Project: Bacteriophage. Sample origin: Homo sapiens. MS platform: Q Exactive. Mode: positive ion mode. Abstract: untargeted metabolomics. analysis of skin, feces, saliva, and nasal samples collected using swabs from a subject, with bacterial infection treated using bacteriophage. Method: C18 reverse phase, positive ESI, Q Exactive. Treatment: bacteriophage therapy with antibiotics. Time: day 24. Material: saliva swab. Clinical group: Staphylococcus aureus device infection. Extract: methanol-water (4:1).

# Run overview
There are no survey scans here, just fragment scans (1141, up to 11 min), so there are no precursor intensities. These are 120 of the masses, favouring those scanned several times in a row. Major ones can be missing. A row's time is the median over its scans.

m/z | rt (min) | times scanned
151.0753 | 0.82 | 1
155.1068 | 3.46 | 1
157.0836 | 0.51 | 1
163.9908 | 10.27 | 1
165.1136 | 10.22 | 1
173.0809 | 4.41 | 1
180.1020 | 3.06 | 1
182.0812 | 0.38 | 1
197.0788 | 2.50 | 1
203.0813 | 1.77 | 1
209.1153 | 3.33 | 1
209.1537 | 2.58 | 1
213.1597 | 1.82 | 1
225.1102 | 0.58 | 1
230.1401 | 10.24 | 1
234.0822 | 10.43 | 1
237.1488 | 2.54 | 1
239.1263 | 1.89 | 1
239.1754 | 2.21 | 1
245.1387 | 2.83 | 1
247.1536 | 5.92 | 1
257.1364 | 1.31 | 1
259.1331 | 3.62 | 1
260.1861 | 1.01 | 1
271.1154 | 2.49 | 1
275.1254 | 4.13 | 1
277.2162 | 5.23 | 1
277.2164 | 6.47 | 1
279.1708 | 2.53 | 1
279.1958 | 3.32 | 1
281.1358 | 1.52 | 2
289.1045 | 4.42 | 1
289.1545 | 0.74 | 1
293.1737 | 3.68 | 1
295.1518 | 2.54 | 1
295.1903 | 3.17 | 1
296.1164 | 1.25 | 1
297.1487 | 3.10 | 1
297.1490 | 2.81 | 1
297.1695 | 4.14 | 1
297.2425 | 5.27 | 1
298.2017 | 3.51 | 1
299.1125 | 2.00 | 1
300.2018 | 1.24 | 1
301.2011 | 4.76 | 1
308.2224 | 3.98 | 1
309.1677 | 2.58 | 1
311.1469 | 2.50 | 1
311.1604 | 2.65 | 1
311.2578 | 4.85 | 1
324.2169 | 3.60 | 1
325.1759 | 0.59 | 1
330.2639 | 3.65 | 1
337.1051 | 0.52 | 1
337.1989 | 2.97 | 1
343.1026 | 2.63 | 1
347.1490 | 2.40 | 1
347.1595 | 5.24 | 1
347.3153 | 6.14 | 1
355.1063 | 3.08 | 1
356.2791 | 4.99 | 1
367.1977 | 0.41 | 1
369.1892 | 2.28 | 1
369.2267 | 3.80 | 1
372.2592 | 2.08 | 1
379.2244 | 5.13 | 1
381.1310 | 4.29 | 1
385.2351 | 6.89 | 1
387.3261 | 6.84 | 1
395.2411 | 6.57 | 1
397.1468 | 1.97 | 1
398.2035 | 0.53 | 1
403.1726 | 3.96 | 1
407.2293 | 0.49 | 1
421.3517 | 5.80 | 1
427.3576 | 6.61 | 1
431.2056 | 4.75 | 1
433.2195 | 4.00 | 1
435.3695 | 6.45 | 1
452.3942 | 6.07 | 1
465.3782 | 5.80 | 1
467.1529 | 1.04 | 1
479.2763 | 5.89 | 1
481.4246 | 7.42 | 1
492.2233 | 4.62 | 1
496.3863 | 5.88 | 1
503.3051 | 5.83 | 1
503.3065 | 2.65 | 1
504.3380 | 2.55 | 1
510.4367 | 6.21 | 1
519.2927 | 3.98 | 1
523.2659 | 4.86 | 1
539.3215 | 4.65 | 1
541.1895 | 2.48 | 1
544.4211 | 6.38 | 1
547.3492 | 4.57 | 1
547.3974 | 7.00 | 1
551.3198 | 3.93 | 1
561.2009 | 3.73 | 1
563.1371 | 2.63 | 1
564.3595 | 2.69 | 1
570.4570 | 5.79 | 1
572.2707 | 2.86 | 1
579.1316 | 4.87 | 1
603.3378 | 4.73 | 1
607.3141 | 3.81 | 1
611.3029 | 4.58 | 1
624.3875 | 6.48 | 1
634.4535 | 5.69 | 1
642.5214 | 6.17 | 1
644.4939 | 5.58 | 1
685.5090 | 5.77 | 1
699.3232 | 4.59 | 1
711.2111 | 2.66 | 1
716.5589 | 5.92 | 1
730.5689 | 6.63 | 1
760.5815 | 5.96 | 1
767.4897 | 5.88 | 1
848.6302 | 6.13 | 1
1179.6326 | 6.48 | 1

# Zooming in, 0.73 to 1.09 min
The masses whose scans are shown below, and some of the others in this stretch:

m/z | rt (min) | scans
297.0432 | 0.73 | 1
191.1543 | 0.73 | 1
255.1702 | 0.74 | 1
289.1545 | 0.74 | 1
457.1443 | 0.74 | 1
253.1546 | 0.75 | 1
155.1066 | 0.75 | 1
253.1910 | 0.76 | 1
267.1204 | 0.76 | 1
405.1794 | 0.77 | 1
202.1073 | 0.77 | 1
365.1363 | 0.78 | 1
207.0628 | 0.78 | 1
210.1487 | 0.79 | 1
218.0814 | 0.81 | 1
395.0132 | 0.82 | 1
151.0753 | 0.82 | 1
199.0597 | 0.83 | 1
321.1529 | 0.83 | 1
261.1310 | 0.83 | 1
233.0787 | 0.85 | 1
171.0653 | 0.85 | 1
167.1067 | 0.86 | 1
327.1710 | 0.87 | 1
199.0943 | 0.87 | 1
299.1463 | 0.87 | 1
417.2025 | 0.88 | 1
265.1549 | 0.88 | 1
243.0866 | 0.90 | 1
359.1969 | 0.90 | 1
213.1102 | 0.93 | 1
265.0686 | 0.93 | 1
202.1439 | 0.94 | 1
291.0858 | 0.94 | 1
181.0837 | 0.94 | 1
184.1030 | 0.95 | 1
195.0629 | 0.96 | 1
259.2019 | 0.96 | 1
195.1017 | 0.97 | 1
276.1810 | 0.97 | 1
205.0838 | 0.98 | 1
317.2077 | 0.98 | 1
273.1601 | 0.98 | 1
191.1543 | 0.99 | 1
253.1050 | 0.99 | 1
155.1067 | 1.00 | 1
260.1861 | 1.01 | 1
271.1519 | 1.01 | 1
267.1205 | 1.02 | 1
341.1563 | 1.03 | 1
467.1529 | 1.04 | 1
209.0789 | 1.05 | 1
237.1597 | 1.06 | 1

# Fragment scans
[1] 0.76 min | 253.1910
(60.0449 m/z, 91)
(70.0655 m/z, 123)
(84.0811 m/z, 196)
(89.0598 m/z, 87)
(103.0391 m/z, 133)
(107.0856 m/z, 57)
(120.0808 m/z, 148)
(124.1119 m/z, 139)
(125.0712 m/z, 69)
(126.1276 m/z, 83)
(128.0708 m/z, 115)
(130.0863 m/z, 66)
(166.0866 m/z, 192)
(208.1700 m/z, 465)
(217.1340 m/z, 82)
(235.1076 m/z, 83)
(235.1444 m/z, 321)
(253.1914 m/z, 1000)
Tentative composition C14H25N2O2+. This spectrum alone may not be enough to confirm it. Confidence 0.75.
Fragment ions:
- 253.1914 C14H25N2O2+ (precursor)
- 208.1700 C13H22NO+ (CH3NO lost)
- 166.0866 C9H12NO2+ (C5H13N lost)
- 130.0863 C6H12NO2+
- 128.0708 C6H10NO2+
- 126.1276 C8H16N+
- 125.0712 C6H9N2O+
- 124.1119 C8H14N+
- 120.0808 C8H10N+
- 107.0856 C8H11+
- 84.0811 C5H10N+
- 70.0655 C4H8N+
- 60.0449 C2H6NO+

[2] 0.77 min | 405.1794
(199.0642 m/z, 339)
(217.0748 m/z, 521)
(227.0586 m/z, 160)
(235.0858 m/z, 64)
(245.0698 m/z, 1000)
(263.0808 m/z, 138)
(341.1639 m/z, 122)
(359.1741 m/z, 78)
Mass differences fit CH2O2 + H2O to 341.1639. Candidate ion formulas, none certain: C16H29N4O6S+ 0.10. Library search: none.

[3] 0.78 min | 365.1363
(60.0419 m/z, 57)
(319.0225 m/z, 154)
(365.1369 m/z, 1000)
Tentative composition C20H22NaO5+. Another ion of the same compound would help confirm this.

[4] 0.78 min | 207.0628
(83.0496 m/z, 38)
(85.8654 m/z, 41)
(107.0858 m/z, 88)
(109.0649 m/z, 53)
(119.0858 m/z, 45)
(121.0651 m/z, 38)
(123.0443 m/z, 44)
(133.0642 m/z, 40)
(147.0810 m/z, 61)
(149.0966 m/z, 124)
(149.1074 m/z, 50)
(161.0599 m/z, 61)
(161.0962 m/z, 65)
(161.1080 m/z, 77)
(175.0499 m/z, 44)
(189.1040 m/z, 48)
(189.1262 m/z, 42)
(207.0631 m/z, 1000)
Ion formula C9H12NaO4+; adduct and structure open. Another ion of the same compound would help confirm this.

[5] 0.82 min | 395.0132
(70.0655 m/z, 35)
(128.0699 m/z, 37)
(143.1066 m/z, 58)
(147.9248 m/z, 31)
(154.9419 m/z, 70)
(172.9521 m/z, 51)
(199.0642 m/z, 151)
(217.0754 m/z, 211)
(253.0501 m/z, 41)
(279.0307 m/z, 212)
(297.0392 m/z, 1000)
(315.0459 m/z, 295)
Mass differences fit HPO3 to 315.0459. Low-mass fragments fit 143.1066 C8H15O2+. Formula: undetermined. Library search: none.

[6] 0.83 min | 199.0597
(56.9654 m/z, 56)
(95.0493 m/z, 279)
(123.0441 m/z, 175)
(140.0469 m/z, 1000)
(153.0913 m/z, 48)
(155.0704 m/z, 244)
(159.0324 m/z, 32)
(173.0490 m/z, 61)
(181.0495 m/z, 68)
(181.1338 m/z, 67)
[M+H]+ of C9H10O5, probably Syringic acid, COc1cc(C(=O)O)cc(OC)c1O. Confidence 0.80. Class: Benzene and substituted derivatives.
Fragment ions:
- 181.0495 C9H9O4+ (H2O lost)
- 155.0704 C8H11O3+ (CO2 lost)
- 140.0469 C7H8O3+•
- 123.0441 C7H7O2+ (C2H4O3 lost)
- 95.0493 C6H7O+
Possible structures for C9H10O5 [M+H]+ (probability):
- Syringic acid, COc1cc(C(=O)O)cc(OC)c1O (80%)
- other (20%)

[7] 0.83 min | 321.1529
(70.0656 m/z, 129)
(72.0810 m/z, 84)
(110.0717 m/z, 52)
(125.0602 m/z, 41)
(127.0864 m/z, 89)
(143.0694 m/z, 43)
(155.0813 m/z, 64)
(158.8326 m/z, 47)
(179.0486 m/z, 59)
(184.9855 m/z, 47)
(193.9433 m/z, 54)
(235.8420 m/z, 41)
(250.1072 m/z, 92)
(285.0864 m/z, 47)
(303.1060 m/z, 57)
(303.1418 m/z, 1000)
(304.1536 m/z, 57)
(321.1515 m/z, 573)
Mass differences fit H2O to 303.1418. Low-mass fragments fit 110.0717 C5H8N3+, 72.0810 C4H10N+, 70.0656 C4H8N+. Candidate ion formulas, none certain: C13H22N4NaO4+ 0.13. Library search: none.

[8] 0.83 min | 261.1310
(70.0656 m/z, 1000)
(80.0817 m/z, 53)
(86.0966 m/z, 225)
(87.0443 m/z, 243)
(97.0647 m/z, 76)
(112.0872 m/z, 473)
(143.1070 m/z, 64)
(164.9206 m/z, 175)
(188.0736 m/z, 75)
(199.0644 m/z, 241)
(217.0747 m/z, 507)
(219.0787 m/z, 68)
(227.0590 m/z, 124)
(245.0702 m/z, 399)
Low-mass fragments fit 112.0872 C5H10N3+, 97.0647 C6H9O+, 86.0966 C5H12N+, 70.0656 C4H8N+. Formula: undetermined. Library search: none.

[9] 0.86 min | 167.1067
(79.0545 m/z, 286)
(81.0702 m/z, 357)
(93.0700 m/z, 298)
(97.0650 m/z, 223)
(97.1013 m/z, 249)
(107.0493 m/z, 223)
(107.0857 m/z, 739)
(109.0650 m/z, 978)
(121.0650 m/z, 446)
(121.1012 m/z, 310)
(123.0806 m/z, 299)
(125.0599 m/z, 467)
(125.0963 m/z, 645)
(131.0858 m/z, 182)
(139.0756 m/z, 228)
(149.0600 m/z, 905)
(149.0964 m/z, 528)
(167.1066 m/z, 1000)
Likely formula C10H14O2 ([M+H]+, ion C10H15O2+). Confidence 0.84.
Fragment ions:
- 167.1066 C10H15O2+ (precursor)
- 149.0964 C10H13O+ (H2O lost)
- 139.0756 C8H11O2+ (C2H4 lost)
- 131.0858 C10H11+ (2 H2O lost)
- 125.0963 C8H13O+ (C2H2O lost)
- 125.0599 C7H9O2+ (C3H6 lost)
- 123.0806 C8H11O+ (C2H4O lost)
- 121.1012 C9H13+ (CH2O2 lost)
- 121.0650 C8H9O+ (C2H6O lost)
- 109.0650 C7H9O+ (C3H6O lost)
- 107.0857 C8H11+ (C2H4O2 lost)
- 107.0493 C7H7O+ (C3H8O lost)
- 97.1013 C7H13+ (C3H2O2 lost)
- 97.0650 C6H9O+ (C4H6O lost)
- 93.0700 C7H9+ (C3H6O2 lost)
- 81.0702 C6H9+ (C4H6O2 lost)
- 79.0545 C6H7+ (C4H8O2 lost)

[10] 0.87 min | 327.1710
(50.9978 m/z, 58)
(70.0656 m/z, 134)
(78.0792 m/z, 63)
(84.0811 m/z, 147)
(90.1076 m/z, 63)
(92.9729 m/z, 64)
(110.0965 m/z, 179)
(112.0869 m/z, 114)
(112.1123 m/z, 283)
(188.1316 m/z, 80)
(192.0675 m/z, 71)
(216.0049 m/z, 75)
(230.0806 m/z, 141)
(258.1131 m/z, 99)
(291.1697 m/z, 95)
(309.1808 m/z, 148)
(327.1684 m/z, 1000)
Low-mass fragments fit 112.1123 C7H14N+, 112.0869 C5H10N3+, 110.0965 C7H12N+, 84.0811 C5H10N+, 70.0656 C4H8N+. Formula: undetermined. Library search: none.

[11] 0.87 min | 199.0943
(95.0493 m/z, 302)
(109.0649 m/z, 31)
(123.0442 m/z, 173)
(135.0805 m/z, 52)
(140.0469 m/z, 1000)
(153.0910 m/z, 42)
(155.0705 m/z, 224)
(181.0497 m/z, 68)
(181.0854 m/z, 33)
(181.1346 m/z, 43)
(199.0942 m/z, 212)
Tentative composition C8H16NaO4+. Another ion of the same compound would help confirm this. Some main peaks are unassigned, so the spectrum may be mixed.

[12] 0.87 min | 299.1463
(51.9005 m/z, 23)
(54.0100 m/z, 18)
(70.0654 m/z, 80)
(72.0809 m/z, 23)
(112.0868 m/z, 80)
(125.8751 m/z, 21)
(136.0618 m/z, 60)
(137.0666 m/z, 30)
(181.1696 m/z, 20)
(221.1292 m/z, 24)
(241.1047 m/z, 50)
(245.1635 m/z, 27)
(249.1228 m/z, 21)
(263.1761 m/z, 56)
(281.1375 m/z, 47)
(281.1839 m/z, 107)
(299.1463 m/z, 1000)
Low-mass fragments fit 136.0618 C5H6N5+, 112.0868 C5H10N3+, 72.0809 C4H10N+, 70.0654 C4H8N+. Formula: undetermined. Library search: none.

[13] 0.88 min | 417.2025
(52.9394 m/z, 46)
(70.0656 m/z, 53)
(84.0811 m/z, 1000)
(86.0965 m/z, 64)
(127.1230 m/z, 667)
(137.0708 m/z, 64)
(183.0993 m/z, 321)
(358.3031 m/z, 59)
Low-mass fragments fit 137.0708 C7H9N2O+, 127.1230 C7H15N2+, 86.0965 C5H12N+, 84.0811 C5H10N+, 70.0656 C4H8N+. Formula: undetermined. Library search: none.

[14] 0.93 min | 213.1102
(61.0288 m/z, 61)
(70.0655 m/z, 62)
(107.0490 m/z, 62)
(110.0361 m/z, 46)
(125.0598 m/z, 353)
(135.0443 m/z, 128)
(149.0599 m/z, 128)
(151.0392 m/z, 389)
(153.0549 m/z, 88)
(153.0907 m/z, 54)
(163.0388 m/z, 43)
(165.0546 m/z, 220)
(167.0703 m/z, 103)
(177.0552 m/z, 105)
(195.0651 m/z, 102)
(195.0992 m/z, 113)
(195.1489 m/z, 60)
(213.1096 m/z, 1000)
Mass differences fit H2O to 195.0992. Low-mass fragments fit 153.0549 C8H9O3+, 107.0490 C7H7O+, 70.0655 C4H8N+, 61.0288 C2H5O2+. Formula: undetermined. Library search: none.

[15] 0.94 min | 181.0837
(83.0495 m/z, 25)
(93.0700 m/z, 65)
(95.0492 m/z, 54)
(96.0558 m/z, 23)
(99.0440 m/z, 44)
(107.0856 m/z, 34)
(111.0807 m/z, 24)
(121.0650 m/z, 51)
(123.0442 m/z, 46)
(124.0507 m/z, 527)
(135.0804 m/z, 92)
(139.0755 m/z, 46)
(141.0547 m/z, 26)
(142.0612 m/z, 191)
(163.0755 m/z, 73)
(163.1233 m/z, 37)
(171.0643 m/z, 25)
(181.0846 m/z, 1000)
Tentative composition C10H13O3+.

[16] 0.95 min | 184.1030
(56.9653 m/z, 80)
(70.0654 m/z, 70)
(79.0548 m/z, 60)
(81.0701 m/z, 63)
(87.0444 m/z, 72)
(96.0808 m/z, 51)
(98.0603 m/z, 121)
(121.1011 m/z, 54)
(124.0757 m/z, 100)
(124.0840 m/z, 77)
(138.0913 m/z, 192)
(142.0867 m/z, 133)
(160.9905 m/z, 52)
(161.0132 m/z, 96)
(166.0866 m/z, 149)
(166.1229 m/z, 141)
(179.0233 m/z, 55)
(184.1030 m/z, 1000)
Low-mass fragments fit 121.1011 C9H13+. Formula: undetermined. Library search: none.

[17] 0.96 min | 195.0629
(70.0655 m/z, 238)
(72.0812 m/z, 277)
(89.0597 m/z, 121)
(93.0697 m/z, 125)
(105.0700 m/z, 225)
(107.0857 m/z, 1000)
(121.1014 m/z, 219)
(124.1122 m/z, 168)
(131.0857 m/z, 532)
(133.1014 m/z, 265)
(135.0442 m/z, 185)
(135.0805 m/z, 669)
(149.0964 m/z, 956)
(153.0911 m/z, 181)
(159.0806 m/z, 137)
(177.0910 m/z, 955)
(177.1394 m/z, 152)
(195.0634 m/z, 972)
Low-mass fragments fit 93.0697 C7H9+, 89.0597 C4H9O2+. Formula: undetermined. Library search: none.

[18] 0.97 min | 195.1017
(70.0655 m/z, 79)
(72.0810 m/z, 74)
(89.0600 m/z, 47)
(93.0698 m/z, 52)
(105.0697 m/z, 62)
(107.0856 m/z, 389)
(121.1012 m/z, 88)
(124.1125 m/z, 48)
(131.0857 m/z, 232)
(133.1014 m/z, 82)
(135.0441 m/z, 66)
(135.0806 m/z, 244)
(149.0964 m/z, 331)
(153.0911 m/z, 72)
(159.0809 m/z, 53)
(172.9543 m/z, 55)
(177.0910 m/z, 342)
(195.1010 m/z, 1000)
Mass differences fit H2O to 177.0910, CH2O2 to 149.0964, C2H4O2 to 135.0806, CH2O2 + H2O to 131.0857. Low-mass fragments fit 149.0964 C10H13O+, 135.0806 C9H11O+, 133.1014 C10H13+, 131.0857 C10H11+, 121.1012 C9H13+, 107.0856 C8H11+, 105.0697 C8H9+, 93.0698 C7H9+, 89.0600 C4H9O2+, 72.0810 C4H10N+, 70.0655 C4H8N+. Formula: undetermined. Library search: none.

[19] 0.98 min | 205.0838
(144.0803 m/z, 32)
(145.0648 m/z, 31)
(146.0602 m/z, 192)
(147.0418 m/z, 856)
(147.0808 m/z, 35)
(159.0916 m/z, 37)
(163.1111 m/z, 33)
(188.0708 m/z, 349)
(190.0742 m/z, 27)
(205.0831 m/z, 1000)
Tentative composition C10H14NaO3+. A better scan would help confirm this. Confidence 0.71.
Fragment ions:
- 205.0831 C10H14NaO3+ (precursor)
- 147.0808 C10H11O+
- 147.0418 C7H8NaO2+ (C3H6O lost)
Possible structures for C10H14O3 [M+Na]+ (probability):
- 2,2,6-trimethyl-7,7a-dihydro-3aH-1,3-benzodioxol-4-one, CC1=CC(=O)C2OC(C)(C)OC2C1 (6%)
- 2,2-dimethyl-4,4a,8,8a-tetrahydro-1,3-benzodioxin-5-one, CC1(C)OCC2C(=O)C=CCC2O1 (4%)
- 5-[(4S)-2,2-dimethyl-1,3-dioxolan-4-yl]penta-2,4-dienal, CC1(C)OCC(C=CC=CC=O)O1 (4%)
- 2,2,3a-trimethyl-4,7a-dihydro-1,3-benzodioxol-5-one, CC1(C)OC2C=CC(=O)CC2(C)O1 (3%)
- other (83%)

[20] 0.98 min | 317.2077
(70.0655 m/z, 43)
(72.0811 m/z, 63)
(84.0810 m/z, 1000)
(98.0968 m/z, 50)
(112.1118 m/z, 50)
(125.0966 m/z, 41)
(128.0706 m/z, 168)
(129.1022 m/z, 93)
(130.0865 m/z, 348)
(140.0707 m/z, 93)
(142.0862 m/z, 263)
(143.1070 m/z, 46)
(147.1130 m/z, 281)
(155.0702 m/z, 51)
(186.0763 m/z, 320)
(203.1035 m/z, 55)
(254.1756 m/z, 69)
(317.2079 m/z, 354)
Likely formula C15H28N2O5 ([M+H]+, ion C15H29N2O5+). Confidence 0.85. Class: Carboxylic acids and derivatives.
Fragment ions:
- 317.2079 C15H29N2O5+ (precursor)
- 254.1756 C14H24NO3+ (CH5NO2 lost)
- 203.1035 C8H15N2O4+
- 186.0763 C8H12NO4+
- 155.0702 C8H11O3+
- 147.1130 C6H15N2O2+
- 143.1070 C8H15O2+
- 142.0862 C7H12NO2+
- 140.0707 C7H10NO2+
- 130.0865 C6H12NO2+
- 129.1022 C6H13N2O+
- 128.0706 C6H10NO2+
- 125.0966 C8H13O+
- 112.1118 C7H14N+
- 98.0968 C6H12N+
- 84.0810 C5H10N+
- 72.0811 C4H10N+
- 70.0655 C4H8N+
Possible structures for C15H28N2O5 [M+H]+ (probability):
- 9-[[(5S)-5-amino-5-carboxypentyl]amino]-9-oxononanoic acid, NC(CCCCNC(=O)CCCCCCCC(=O)O)C(=O)O (10%)
- 9-[[(1S)-5-amino-1-carboxypentyl]amino]-9-oxononanoic acid, NCCCCC(NC(=O)CCCCCCCC(=O)O)C(=O)O (in silico) (8%)
- other (82%)

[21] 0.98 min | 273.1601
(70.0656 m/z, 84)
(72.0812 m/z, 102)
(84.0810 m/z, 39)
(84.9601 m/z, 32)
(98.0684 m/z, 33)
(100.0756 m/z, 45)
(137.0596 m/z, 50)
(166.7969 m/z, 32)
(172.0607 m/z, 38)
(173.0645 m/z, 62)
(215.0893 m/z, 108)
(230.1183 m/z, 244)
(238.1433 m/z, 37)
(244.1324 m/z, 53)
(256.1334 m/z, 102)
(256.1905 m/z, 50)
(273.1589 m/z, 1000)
Tentative composition C16H21N2O2+. Confidence 0.75.
Fragment ions:
- 273.1589 C16H21N2O2+ (precursor)
- 256.1334 C16H18NO2+ (NH3 lost)
- 244.1324 C15H18NO2+ (CH3N lost)
- 230.1183 C14H16NO2+ (C2H5N lost)
- 137.0596 C8H9O2+
- 100.0756 C5H10NO+
- 84.0810 C5H10N+
- 72.0812 C4H10N+
- 70.0656 C4H8N+

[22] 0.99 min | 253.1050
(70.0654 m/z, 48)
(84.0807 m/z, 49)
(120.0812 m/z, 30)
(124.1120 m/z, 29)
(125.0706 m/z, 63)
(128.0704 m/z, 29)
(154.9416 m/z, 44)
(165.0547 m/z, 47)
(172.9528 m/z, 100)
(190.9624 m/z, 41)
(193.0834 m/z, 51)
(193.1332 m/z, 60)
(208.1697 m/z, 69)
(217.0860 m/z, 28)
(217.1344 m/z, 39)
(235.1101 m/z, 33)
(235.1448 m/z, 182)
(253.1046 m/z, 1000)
Mass differences fit C2H4O2 to 193.0834. Low-mass fragments fit 128.0704 C6H10NO2+, 120.0812 C8H10N+, 84.0807 C5H10N+, 70.0654 C4H8N+. Formula: undetermined. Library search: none.

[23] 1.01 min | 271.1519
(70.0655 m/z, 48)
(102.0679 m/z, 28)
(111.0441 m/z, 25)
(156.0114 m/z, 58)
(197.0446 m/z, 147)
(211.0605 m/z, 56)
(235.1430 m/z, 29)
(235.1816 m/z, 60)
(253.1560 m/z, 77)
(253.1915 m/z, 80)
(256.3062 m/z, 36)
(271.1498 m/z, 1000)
Low-mass fragments fit 70.0655 C4H8N+. Formula: undetermined. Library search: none.

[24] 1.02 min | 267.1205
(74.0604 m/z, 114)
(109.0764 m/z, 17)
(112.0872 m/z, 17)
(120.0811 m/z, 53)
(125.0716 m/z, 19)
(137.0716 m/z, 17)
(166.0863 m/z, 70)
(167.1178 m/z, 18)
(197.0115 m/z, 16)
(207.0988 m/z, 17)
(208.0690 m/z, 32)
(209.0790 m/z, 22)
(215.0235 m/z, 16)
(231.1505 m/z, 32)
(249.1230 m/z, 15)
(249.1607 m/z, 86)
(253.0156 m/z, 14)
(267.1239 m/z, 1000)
Mass differences fit C2H4O2 to 207.0988. Low-mass fragments fit 137.0716 C7H9N2O+, 125.0716 C6H9N2O+, 120.0811 C8H10N+, 112.0872 C5H10N3+, 109.0764 C6H9N2+, 74.0604 C3H8NO+. Formula: undetermined. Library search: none.

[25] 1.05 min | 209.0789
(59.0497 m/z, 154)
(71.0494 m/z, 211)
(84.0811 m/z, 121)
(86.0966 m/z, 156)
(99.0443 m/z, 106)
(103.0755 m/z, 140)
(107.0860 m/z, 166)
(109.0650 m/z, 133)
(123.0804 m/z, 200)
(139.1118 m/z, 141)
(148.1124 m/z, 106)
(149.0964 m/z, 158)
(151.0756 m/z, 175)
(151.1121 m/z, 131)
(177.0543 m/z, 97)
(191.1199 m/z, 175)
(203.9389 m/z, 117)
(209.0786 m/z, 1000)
Low-mass fragments fit 123.0804 C8H11O+, 109.0650 C7H9O+, 107.0860 C8H11+, 103.0755 C5H11O2+, 99.0443 C5H7O2+, 71.0494 C4H7O+, 59.0497 C3H7O+. Formula: undetermined. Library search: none.

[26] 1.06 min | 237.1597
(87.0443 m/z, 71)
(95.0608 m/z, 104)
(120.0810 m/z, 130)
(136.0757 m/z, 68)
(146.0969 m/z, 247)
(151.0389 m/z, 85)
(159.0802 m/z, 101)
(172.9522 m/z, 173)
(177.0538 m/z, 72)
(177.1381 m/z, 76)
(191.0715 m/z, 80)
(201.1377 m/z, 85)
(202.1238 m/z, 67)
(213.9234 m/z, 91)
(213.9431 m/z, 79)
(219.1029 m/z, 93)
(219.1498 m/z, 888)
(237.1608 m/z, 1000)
Tentative composition C13H21N2O2+. Confidence 0.77.
Fragment ions:
- 237.1608 C13H21N2O2+ (precursor)
- 219.1498 C13H19N2O+ (H2O lost)
- 202.1238 C13H16NO+ (H2O + NH3 lost)
- 177.1381 C11H17N2+ (C2H4O2 lost)
- 159.0802 C11H11O+
- 146.0969 C10H12N+ (C3H9NO2 lost)
- 136.0757 C8H10NO+
- 120.0810 C8H10N+
- 95.0608 C5H7N2+
- 87.0443 C4H7O2+

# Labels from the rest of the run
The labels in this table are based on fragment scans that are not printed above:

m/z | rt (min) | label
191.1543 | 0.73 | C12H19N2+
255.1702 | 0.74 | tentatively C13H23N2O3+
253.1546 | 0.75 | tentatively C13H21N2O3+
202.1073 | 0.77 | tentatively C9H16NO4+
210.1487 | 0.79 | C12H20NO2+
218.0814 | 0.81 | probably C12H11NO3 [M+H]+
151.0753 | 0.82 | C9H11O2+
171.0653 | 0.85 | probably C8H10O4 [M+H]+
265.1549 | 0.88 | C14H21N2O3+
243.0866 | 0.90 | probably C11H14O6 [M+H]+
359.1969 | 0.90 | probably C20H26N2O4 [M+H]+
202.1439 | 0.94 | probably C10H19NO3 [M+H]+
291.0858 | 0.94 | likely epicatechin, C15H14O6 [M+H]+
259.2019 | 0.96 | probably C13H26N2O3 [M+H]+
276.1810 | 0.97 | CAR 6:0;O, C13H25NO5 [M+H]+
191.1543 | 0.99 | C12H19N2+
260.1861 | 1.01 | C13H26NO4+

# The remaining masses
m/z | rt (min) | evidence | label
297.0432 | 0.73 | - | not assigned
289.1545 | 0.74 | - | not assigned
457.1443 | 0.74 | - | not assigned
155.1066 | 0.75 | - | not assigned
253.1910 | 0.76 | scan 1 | tentatively C14H25N2O2+
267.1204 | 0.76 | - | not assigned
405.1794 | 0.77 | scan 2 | not assigned
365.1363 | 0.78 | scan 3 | tentatively C20H22NaO5+
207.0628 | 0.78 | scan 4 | probably C9H12NaO4+
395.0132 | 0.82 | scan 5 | not assigned
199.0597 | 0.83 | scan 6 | likely Syringic acid, C9H10O5 [M+H]+
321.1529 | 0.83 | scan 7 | not assigned
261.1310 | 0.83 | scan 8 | not assigned
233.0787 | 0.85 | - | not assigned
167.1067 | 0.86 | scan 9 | probably C10H14O2 [M+H]+
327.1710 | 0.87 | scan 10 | not assigned
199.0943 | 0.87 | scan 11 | tentatively C8H16NaO4+ (the spectrum may be mixed)
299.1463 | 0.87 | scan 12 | not assigned
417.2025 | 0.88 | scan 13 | not assigned
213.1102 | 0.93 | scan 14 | not assigned
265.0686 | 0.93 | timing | probably [M+Na]+ of the molecule that gives 243.0866 (C11H14O6)
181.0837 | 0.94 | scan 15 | tentatively C10H13O3+
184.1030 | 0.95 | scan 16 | not assigned
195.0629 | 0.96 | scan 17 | not assigned
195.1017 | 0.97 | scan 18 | not assigned
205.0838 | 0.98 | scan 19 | tentatively C10H14NaO3+
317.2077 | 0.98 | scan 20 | probably C15H28N2O5 [M+H]+
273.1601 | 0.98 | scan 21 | tentatively C16H21N2O2+
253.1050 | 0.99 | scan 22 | not assigned
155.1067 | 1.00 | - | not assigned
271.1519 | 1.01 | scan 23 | not assigned
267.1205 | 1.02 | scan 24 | not assigned
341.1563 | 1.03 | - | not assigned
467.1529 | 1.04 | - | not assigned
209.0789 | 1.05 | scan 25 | not assigned
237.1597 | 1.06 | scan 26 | tentatively C13H21N2O2+

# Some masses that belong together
- At 0.90 min, 2 masses probably come from one molecule, C11H14O6: 243.0866 [M+H]+ and 265.0686 [M+Na]+.